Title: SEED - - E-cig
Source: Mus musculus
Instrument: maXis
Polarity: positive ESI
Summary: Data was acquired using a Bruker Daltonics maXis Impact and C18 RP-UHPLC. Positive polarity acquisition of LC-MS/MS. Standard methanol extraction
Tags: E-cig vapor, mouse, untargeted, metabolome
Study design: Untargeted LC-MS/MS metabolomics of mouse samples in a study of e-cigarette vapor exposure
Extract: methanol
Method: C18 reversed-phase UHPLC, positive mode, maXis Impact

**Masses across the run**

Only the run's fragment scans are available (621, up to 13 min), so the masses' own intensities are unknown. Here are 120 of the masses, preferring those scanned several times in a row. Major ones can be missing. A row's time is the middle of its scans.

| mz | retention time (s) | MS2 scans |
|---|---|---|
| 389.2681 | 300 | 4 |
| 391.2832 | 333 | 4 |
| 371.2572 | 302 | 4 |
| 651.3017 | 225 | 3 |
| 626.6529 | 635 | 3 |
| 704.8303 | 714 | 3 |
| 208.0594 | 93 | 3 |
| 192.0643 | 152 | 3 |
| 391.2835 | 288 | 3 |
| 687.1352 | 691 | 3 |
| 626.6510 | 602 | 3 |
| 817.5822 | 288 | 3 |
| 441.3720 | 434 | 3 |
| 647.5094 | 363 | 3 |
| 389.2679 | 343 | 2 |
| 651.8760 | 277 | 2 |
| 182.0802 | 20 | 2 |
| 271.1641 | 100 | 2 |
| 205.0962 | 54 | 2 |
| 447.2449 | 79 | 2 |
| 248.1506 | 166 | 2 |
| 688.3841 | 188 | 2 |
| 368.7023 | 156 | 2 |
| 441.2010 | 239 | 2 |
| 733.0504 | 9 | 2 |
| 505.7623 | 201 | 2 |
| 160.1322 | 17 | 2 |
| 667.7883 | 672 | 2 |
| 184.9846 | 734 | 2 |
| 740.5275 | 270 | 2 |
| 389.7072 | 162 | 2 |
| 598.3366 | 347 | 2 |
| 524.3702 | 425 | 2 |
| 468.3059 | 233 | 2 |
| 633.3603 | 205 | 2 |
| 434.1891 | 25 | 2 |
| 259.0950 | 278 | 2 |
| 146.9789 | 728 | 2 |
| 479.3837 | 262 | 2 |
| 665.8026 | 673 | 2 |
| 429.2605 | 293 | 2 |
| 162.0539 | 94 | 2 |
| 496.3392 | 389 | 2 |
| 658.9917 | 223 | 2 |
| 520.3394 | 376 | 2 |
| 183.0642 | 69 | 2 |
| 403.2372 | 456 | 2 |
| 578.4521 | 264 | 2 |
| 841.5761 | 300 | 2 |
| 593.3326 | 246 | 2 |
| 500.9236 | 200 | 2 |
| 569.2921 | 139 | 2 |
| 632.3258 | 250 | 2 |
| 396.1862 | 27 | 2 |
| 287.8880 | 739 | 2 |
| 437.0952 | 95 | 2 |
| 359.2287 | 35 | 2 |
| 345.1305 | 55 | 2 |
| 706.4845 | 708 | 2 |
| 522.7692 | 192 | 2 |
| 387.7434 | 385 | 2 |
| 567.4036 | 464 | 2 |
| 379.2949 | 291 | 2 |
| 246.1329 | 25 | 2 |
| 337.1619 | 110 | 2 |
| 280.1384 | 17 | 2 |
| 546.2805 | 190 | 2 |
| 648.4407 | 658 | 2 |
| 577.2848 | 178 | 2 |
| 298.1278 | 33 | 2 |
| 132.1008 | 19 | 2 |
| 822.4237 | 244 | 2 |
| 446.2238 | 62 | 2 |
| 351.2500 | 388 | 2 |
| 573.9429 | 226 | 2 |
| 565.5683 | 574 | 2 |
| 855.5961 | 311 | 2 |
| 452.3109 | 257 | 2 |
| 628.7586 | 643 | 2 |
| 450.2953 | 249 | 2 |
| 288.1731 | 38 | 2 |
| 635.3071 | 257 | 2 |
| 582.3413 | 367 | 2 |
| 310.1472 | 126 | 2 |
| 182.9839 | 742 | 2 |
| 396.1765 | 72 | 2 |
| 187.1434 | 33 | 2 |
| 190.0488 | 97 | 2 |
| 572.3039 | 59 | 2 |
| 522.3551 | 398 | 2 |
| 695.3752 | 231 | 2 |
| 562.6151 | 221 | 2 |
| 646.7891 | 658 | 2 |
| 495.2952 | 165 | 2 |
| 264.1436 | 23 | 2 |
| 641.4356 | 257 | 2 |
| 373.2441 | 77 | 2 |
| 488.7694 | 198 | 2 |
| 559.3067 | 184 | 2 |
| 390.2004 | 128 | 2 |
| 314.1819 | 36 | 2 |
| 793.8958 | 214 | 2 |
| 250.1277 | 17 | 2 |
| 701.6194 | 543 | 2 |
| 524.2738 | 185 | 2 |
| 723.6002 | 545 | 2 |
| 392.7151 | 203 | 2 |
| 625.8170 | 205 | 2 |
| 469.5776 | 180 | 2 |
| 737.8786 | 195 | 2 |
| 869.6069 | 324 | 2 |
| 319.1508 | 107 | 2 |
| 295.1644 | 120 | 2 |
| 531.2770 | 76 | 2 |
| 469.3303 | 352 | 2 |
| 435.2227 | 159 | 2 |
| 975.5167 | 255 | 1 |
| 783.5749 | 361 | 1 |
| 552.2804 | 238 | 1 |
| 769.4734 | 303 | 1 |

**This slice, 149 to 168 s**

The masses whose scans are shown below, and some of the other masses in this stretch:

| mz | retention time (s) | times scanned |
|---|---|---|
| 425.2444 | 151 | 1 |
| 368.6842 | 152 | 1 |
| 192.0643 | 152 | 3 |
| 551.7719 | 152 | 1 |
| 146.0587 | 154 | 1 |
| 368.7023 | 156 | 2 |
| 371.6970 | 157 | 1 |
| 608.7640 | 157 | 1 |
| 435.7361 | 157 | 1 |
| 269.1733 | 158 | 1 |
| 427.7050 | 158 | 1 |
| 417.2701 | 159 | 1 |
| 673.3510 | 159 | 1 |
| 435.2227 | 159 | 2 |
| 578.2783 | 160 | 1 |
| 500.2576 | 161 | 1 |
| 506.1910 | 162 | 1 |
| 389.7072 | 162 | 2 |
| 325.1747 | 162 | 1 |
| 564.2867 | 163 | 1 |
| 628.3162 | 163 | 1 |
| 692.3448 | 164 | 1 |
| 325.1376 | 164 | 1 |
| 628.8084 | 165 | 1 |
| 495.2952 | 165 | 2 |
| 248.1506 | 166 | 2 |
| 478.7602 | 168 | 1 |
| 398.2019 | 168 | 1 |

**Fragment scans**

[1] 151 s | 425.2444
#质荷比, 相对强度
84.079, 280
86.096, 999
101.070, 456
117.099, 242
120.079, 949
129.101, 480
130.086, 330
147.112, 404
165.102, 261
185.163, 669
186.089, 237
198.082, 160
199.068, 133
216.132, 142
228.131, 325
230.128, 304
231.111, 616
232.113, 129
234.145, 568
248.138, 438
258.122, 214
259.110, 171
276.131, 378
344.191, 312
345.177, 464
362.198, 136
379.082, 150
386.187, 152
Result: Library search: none. No confident formula. Small ions: 101.070 C4H9N2O+, 86.096 C5H12N+, 84.079 C5H10N+. Possible markers: 86.096 (leucine or isoleucine immonium), 84.079 (lysine or pipecolate immonium).

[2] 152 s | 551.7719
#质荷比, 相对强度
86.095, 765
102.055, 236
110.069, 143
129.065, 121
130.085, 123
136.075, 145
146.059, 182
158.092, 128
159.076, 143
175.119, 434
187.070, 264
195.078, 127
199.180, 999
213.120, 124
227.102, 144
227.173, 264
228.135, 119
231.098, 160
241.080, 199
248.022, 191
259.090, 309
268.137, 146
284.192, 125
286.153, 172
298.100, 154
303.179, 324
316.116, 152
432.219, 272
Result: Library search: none. No confident formula. Small ions: 102.055 C4H8NO2+, 86.095 C5H12N+. Possible markers: 86.095 (leucine or isoleucine immonium).

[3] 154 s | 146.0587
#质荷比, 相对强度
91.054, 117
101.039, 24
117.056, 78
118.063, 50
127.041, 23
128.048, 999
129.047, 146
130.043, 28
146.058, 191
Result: Ion formula C9H8NO+; adduct and structure open. May be an in-source fragment. Estimated probability 1.00.
Annotated peaks:
- m/z 146.058 C9H8NO+ (precursor)
- m/z 128.048 C9H6N+
- m/z 118.063 C8H8N+
- m/z 91.054 C7H7+

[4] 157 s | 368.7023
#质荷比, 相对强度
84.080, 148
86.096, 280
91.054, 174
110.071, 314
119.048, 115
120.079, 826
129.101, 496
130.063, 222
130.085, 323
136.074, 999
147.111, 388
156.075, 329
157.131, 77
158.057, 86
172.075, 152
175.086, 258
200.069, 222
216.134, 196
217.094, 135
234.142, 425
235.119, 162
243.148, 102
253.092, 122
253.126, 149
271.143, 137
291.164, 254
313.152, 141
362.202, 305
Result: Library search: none. No confident formula. Small ions: 147.111 C6H15N2O2+, 91.054 C7H7+, 86.096 C5H12N+, 84.080 C5H10N+. Possible markers: 91.054 (benzyl or tropylium), 86.096 (leucine or isoleucine immonium).

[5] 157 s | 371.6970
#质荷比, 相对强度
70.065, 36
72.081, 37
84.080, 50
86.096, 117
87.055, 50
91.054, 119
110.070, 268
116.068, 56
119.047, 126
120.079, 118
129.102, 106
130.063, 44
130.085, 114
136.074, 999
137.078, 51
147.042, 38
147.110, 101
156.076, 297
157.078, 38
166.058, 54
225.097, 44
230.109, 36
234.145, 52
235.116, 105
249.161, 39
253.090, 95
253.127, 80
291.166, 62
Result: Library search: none. No confident formula. Small ions: 147.110 C6H15N2O2+, 91.054 C7H7+, 87.055 C3H7N2O+, 86.096 C5H12N+, 84.080 C5H10N+.

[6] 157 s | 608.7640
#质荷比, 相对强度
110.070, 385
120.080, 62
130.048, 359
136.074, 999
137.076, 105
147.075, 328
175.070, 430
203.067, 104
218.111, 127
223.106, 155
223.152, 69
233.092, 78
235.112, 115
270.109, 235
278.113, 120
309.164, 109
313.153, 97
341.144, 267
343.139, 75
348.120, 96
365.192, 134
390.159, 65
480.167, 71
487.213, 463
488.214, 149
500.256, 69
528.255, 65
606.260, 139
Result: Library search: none. No confident formula. Small ions: 120.080 C8H10N+.

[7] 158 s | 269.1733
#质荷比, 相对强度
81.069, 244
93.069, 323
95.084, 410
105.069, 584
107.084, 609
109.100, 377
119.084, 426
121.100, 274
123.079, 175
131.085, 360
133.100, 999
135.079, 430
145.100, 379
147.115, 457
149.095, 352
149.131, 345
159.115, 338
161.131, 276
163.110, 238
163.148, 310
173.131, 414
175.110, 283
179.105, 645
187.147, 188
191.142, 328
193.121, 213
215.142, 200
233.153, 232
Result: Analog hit: artemisinin | CC1CCC2C(C)C(=O)OC3OC4(C)CCC1C32OO4 | [M+H]+ | delta -13.9793 | +H2 -O. Likely C15H24O4, observed as [M+H]+. Probably a carbonyl reduced to CH2; the site is not known. The scaffold is a hypothesis.
Annotated peaks:
- m/z 233.153 C15H21O2+
- m/z 215.142 C15H19O+
- m/z 193.121 C12H17O2+
- m/z 191.142 C13H19O+
- m/z 187.147 C14H19+
- m/z 179.105 C11H15O2+
- m/z 175.110 C12H15O+
- m/z 173.131 C13H17+
- m/z 163.148 C12H19+
- m/z 163.110 C11H15O+
- m/z 159.115 C12H15+
- m/z 149.131 C11H17+
- m/z 149.095 C10H13O+
- m/z 147.115 C11H15+
- m/z 145.100 C11H13+
- m/z 135.079 C9H11O+
- m/z 133.100 C10H13+
- m/z 131.085 C10H11+
- m/z 123.079 C8H11O+
- m/z 121.100 C9H13+
- m/z 119.084 C9H11+
- m/z 109.100 C8H13+
- m/z 107.084 C8H11+
- m/z 105.069 C8H9+
- m/z 95.084 C7H11+
- m/z 93.069 C7H9+

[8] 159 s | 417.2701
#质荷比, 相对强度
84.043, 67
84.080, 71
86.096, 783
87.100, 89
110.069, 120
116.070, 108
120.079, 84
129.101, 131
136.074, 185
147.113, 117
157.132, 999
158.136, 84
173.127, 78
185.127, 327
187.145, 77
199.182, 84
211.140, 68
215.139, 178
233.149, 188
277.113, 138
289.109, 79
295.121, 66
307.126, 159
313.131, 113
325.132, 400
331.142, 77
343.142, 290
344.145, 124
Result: Ion formula probably C19H37N4O6+. Estimated probability 0.52.
Annotated peaks:
- m/z 277.113 C9H17N4O6+
- m/z 233.149 C10H21N2O4+
- m/z 211.140 C6H19N4O4+
- m/z 187.145 C14H19+
- m/z 185.127 C9H17N2O2+
- m/z 173.127 C8H17N2O2+
- m/z 157.132 C8H17N2O+
- m/z 147.113 C6H15N2O2+
- m/z 136.074 C8H10NO+
- m/z 129.101 C6H13N2O+
- m/z 120.079 C8H10N+
- m/z 116.070 C5H10NO2+
- m/z 86.096 C5H12N+
- m/z 84.080 C5H10N+
Structure candidates for C19H36N4O6 [M+H]+, most likely first:
- Ala-Leu-Leu-Thr, CC(C)CC(NC(=O)C(C)N)C(=O)NC(CC(C)C)C(=O)NC(C(=O)O)C(C)O (0.19)
- not listed (0.81)

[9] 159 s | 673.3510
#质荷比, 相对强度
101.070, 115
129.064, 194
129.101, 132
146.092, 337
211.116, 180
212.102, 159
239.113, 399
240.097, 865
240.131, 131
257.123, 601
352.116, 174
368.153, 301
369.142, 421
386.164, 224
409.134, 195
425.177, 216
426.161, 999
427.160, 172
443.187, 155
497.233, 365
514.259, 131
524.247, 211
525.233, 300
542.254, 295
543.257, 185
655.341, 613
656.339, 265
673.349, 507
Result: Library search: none. No confident formula. Mass differences fit H2O to 655.341. Small ions: 101.070 C4H9N2O+.

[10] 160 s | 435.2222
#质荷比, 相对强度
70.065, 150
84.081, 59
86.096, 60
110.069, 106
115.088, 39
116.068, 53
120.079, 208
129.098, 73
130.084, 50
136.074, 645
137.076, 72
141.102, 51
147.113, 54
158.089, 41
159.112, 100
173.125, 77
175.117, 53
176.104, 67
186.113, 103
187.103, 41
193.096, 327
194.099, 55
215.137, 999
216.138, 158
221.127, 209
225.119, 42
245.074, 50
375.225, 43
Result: C21H31N4O6+; most likely C21H30N4O6 as [M+H]+. No structure assigned. Estimated probability 0.93.
Annotated peaks:
- m/z 245.074 C9H13N2O6+
- m/z 221.127 C12H17N2O2+
- m/z 215.137 C10H19N2O3+
- m/z 193.096 C10H13N2O2+
- m/z 175.117 C6H15N4O2+
- m/z 159.112 C7H15N2O2+
- m/z 141.102 C7H13N2O+
- m/z 136.074 C8H10NO+
- m/z 120.079 C8H10N+
- m/z 110.069 C5H8N3+
- m/z 86.096 C5H12N+
- m/z 84.081 C5H10N+
- m/z 70.065 C4H8N+
Structure candidates for C21H30N4O6 [M+H]+, most likely first:
- CC(C)C(NC(=O)C1CCCN1C(=O)C(Cc1ccc(O)cc1)NC(=O)CN)C(=O)O (in silico) (0.14)
- CC(C)C(NC(=O)C1CCCN1C(=O)CNC(=O)C(N)Cc1ccc(O)cc1)C(=O)O (in silico) (0.07)
- not listed (0.79)

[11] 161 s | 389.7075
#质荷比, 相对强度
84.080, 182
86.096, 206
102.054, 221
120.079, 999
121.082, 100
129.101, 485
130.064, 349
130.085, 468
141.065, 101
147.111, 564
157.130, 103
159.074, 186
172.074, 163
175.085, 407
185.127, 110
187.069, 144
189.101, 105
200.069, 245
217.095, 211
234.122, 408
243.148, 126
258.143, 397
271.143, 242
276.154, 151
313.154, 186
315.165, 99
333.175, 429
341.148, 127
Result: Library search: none. No confident formula. Small ions: 130.064 C9H8N+, 102.054 C4H8NO2+, 86.096 C5H12N+, 84.080 C5H10N+. Possible markers: 130.064 (indole methylene), 86.096 (leucine or isoleucine immonium), 84.080 (lysine or pipecolate immonium).

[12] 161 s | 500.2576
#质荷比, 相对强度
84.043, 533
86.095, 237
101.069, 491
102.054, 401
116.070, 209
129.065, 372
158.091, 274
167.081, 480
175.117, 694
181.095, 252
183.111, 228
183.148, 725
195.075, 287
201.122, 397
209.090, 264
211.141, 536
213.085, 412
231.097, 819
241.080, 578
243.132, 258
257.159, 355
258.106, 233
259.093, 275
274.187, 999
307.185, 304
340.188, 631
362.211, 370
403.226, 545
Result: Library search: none. No confident formula. Small ions: 116.070 C5H10NO2+, 102.054 C4H8NO2+, 101.069 C4H9N2O+, 86.095 C5H12N+. Possible markers: 86.095 (leucine or isoleucine immonium).

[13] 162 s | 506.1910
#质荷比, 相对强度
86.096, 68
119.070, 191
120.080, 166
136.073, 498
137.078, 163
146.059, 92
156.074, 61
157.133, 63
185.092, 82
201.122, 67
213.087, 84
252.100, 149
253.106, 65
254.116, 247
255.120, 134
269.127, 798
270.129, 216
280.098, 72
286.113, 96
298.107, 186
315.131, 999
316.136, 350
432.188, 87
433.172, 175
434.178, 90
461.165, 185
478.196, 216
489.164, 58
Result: C27H28N3O7+; most likely C27H27N3O7 as [M+H]+. No structure assigned. Estimated probability 0.97.
Annotated peaks:
- m/z 489.164 C27H25N2O7+
- m/z 478.196 C26H28N3O6+
- m/z 461.165 C26H25N2O6+
- m/z 433.172 C25H25N2O5+
- m/z 432.188 C25H26N3O4+
- m/z 315.131 C17H19N2O4+
- m/z 269.127 C16H17N2O2+
- m/z 255.120 C13H19O5+
- m/z 254.116 C16H16NO2+
- m/z 252.100 C16H14NO2+
- m/z 201.122 C9H17N2O3+
- m/z 157.133 C8H17N2O+
- m/z 146.059 C9H8NO+
- m/z 136.073 C8H10NO+
- m/z 120.080 C8H10N+
- m/z 119.070 C5H11O3+
- m/z 86.096 C5H12N+
Structure candidates for C27H27N3O7 [M+H]+, most likely first:
- NC1Cc2ccc(O)c(c2)Oc2ccc(cc2)CC(C(=O)O)NC(=O)C(Cc2ccc(O)cc2)NC1=O (in silico) (0.14)
- NC1Cc2ccc(cc2)Oc2cc(ccc2O)CC(C(=O)O)N=C(O)C(Cc2ccc(O)cc2)N=C1O (in silico) (0.03)
- not listed (0.83)

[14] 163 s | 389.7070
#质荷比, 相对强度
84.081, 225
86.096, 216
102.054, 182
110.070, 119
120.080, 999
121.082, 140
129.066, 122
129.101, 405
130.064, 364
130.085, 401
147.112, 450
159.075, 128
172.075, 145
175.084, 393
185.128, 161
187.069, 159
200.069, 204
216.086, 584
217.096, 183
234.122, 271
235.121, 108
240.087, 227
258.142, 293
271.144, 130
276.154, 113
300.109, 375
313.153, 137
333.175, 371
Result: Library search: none. No confident formula. Small ions: 120.080 C8H10N+, 102.054 C4H8NO2+, 86.096 C5H12N+, 84.081 C5H10N+. Possible markers: 120.080 (phenylalanine immonium), 86.096 (leucine or isoleucine immonium), 84.081 (lysine or pipecolate immonium).

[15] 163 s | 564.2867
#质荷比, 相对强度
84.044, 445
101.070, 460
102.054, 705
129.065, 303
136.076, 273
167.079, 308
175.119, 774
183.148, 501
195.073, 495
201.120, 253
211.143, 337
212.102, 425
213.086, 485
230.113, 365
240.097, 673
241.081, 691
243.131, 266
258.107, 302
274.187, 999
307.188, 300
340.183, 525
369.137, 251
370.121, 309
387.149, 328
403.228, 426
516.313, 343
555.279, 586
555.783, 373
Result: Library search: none. No confident formula. Small ions: 136.076 C8H10NO+, 102.054 C4H8NO2+, 101.070 C4H9N2O+, 84.044 C4H6NO+. Possible markers: 136.076 (tyrosine immonium), 84.044 (glutamate or glutamine fragment).

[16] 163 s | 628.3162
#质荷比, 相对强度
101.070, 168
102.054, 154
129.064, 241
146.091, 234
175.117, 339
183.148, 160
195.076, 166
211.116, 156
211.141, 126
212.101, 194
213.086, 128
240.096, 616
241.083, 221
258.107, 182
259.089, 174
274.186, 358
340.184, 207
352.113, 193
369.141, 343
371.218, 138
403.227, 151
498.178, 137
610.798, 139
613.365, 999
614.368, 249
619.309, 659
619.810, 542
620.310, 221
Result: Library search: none. No confident formula. Small ions: 102.054 C4H8NO2+, 101.070 C4H9N2O+.

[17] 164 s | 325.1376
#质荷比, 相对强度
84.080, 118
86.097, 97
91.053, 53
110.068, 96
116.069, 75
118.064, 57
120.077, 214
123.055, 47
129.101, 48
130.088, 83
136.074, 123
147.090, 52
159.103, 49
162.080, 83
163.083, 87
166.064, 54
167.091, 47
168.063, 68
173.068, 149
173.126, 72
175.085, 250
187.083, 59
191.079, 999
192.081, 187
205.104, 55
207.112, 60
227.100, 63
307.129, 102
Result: Tentatively Quinoxalinedione + 2Methyl +, Cc1cc2[nH]c(=O)c(=O)n(CC(O)C(O)C(O)CO)c2cc1C (C15H20N2O6, [M+H]+). Estimated probability 0.69.
Annotated peaks:
- m/z 307.129 C15H19N2O5+
- m/z 227.100 C10H15N2O4+
- m/z 207.112 C11H15N2O2+
- m/z 205.104 C9H17O5+
- m/z 191.079 C10H11N2O2+
- m/z 175.085 C10H11N2O+
- m/z 173.126 C8H17N2O2+
- m/z 173.068 C10H9N2O+
- m/z 168.063 C8H10NO3+
- m/z 167.091 C6H15O5+
- m/z 166.064 C12H8N+
- m/z 147.090 C9H11N2+
- m/z 136.074 C8H10NO+
- m/z 129.101 C6H13N2O+
- m/z 123.055 C6H7N2O+
- m/z 118.064 C8H8N+
- m/z 116.069 C5H10NO2+
- m/z 91.053 C7H7+
- m/z 86.097 C5H12N+
- m/z 84.080 C5H10N+
Structure candidates for C15H20N2O6 [M+H]+, most likely first:
- Quinoxalinedione + 2Methyl +, Cc1cc2[nH]c(=O)c(=O)n(CC(O)C(O)C(O)CO)c2cc1C (0.69)
- Cc1cc2[nH]c(=O)c(=O)[nH]c2c(CC(O)C(O)C(O)CO)c1C (0.04)
- not listed (0.27)

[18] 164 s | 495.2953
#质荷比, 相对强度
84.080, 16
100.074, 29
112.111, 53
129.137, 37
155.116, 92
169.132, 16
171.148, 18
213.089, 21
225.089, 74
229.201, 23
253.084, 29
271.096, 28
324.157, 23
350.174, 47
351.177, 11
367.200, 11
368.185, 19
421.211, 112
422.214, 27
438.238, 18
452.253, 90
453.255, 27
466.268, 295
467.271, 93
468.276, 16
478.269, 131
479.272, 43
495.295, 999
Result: C28H39N4O4+; most likely C28H38N4O4 as [M+H]+. No structure assigned. Estimated probability 0.76. Class: Macrolactams.
Annotated peaks:
- m/z 495.295 C28H39N4O4+ (precursor)
- m/z 478.269 C28H36N3O4+
- m/z 466.268 C27H36N3O4+
- m/z 452.253 C26H34N3O4+
- m/z 421.211 C25H29N2O4+
- m/z 350.174 C22H24NO3+
- m/z 324.157 C20H22NO3+
- m/z 253.084 C16H13O3+
- m/z 229.201 C11H25N4O+
- m/z 225.089 C15H13O2+
- m/z 213.089 C14H13O2+
- m/z 171.148 C9H19N2O+
- m/z 169.132 C9H17N2O+
- m/z 155.116 C8H15N2O+
- m/z 129.137 C7H17N2+
- m/z 112.111 C7H14N+
- m/z 100.074 C5H10NO+
- m/z 84.080 C5H10N+
Structure candidates for C28H38N4O4 [M+H]+, most likely first:
- O=C1CC2NCCCNCCCCN(CCCN1)C(=O)CCc1ccc(O)c(c1)Oc1ccc2cc1 (in silico) (0.17)
- not listed (0.83)

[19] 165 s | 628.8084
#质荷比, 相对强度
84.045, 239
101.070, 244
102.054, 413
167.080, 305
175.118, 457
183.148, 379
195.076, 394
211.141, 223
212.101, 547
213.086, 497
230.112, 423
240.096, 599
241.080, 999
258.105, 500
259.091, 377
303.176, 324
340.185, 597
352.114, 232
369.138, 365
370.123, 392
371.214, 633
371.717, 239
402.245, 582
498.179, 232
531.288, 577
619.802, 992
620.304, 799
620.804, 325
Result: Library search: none. No confident formula. Small ions: 102.054 C4H8NO2+, 101.070 C4H9N2O+.

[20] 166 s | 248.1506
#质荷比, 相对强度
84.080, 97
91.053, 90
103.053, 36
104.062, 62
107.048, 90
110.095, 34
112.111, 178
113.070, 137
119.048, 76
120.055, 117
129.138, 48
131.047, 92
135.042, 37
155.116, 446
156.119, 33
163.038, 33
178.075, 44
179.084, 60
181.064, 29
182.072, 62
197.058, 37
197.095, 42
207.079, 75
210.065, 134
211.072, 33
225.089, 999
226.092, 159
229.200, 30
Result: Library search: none. No confident formula. Small ions: 112.111 C7H14N+, 84.080 C5H10N+.

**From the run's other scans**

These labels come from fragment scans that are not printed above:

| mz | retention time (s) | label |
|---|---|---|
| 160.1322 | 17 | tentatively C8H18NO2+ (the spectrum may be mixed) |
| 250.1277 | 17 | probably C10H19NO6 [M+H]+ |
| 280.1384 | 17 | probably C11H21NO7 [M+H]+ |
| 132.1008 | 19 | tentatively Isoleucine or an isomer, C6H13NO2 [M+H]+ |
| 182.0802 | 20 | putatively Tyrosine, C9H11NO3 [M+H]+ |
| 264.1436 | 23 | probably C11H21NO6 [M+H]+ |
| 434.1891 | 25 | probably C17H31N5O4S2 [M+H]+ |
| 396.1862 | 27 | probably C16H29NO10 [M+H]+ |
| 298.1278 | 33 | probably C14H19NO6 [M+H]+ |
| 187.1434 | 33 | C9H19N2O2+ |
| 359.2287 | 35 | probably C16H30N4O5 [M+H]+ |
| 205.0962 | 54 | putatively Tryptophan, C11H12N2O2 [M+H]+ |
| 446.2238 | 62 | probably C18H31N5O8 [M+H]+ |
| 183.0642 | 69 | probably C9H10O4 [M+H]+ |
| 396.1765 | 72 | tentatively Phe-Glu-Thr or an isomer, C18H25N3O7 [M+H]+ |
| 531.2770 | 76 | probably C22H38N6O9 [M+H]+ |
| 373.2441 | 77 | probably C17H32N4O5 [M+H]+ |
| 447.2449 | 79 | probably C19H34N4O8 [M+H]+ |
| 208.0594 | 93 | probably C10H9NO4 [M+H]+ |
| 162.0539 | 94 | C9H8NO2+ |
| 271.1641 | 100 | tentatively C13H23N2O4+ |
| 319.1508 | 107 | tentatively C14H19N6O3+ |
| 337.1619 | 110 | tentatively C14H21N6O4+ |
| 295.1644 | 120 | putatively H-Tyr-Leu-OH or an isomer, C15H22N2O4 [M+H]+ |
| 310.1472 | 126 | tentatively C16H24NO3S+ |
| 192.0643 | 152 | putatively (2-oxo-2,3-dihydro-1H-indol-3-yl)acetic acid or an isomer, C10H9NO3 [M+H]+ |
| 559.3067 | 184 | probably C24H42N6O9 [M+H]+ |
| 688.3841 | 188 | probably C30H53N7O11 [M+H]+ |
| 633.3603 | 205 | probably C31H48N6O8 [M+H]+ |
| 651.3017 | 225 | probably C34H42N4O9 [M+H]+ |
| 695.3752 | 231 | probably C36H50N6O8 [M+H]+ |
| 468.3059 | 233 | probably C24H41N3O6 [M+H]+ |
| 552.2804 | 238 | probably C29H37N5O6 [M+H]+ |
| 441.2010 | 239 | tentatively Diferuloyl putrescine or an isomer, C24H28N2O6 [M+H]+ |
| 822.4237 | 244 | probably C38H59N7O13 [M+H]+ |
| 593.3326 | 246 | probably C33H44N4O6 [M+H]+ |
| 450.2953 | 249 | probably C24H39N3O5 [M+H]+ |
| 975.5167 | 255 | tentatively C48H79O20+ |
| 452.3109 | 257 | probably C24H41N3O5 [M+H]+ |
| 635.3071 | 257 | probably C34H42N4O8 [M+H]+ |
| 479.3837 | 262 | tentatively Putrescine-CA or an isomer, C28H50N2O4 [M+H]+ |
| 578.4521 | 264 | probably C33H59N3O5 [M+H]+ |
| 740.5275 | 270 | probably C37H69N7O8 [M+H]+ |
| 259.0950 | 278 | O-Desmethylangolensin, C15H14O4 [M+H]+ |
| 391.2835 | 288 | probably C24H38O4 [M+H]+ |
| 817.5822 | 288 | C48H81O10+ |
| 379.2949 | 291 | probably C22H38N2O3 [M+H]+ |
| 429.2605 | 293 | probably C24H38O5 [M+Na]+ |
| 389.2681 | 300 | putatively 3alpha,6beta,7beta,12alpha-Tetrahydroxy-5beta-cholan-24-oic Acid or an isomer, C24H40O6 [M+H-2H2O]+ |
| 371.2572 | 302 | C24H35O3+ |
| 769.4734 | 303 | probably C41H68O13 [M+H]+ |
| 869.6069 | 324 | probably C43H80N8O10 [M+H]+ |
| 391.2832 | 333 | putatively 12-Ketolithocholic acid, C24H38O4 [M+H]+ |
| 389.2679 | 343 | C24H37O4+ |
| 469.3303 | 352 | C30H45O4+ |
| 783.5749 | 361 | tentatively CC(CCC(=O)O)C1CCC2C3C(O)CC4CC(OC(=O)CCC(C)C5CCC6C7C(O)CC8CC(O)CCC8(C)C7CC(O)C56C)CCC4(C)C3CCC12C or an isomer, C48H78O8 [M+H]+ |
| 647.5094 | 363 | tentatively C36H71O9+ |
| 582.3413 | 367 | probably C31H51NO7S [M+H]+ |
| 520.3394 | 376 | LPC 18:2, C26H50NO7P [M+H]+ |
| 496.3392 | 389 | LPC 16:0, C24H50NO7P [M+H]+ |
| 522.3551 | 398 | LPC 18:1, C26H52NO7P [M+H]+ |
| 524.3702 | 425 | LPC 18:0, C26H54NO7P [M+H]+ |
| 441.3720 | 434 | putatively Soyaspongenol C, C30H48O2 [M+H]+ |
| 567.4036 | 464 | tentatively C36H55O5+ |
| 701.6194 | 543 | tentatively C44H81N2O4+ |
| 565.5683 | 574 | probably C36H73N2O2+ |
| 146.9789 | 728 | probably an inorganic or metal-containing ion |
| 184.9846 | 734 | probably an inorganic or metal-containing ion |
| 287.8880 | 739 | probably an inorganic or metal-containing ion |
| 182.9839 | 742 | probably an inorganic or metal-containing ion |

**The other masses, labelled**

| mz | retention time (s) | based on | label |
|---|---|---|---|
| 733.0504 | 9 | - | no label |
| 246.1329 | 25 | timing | probably [M+H-H2O]+ of the molecule that gives 264.1436 (C11H21NO6) |
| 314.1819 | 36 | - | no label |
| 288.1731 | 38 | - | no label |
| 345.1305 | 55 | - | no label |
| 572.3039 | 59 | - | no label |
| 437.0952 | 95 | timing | probably [2M+Na]+ of the molecule that gives 208.0594 (C10H9NO4) |
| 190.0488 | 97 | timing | probably [M+H-H2O]+ of the molecule that gives 208.0594 (C10H9NO4) |
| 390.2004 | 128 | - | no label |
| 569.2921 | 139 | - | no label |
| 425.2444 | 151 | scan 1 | no label |
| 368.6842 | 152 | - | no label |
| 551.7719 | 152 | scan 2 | no label |
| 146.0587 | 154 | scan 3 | C9H8NO+ |
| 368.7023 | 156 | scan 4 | no label |
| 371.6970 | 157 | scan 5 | no label |
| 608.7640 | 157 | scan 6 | no label |
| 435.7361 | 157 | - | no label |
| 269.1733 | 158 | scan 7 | probably C15H24O4 [M+H]+ |
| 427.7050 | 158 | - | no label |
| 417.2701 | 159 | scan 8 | tentatively C19H37N4O6+ |
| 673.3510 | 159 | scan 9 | no label |
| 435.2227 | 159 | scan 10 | probably C21H30N4O6 [M+H]+ |
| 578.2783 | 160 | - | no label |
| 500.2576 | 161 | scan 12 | no label |
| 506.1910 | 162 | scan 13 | probably C27H27N3O7 [M+H]+ |
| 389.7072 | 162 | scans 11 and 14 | no label |
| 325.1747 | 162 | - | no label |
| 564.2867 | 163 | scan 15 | no label |
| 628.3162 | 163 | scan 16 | no label |
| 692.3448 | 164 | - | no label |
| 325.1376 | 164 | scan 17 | tentatively Quinoxalinedione + 2Methyl +, C15H20N2O6 [M+H]+ |
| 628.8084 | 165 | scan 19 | no label |
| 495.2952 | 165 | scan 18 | probably C28H38N4O4 [M+H]+ |
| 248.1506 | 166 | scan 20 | no label |
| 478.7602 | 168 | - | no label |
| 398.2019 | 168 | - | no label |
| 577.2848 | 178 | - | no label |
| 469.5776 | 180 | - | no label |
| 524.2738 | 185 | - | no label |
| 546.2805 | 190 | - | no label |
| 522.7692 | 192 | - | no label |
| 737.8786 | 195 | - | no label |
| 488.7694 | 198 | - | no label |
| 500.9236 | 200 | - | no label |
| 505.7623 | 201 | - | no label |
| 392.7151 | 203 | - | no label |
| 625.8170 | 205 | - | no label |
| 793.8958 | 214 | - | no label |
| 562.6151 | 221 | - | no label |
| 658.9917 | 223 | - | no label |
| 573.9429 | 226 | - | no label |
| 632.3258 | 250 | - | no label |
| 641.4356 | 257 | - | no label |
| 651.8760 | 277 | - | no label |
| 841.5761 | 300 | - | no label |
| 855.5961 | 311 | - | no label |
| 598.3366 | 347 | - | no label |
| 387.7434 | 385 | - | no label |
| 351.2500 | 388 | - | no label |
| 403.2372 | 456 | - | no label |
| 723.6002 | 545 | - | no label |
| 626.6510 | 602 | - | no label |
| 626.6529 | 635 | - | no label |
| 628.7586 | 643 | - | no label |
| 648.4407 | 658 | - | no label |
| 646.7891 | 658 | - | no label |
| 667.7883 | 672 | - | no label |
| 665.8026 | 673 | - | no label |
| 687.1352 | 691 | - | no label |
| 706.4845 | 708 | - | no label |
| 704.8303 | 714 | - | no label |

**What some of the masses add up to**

- At 23 s, 2 masses probably come from one molecule, C11H21NO6: 264.1436 [M+H]+ and 246.1329 [M+H-H2O]+.
- At 93 s, 3 masses probably come from one molecule, C10H9NO4: 208.0594 [M+H]+, 190.0488 [M+H-H2O]+ and 437.0952 [2M+Na]+.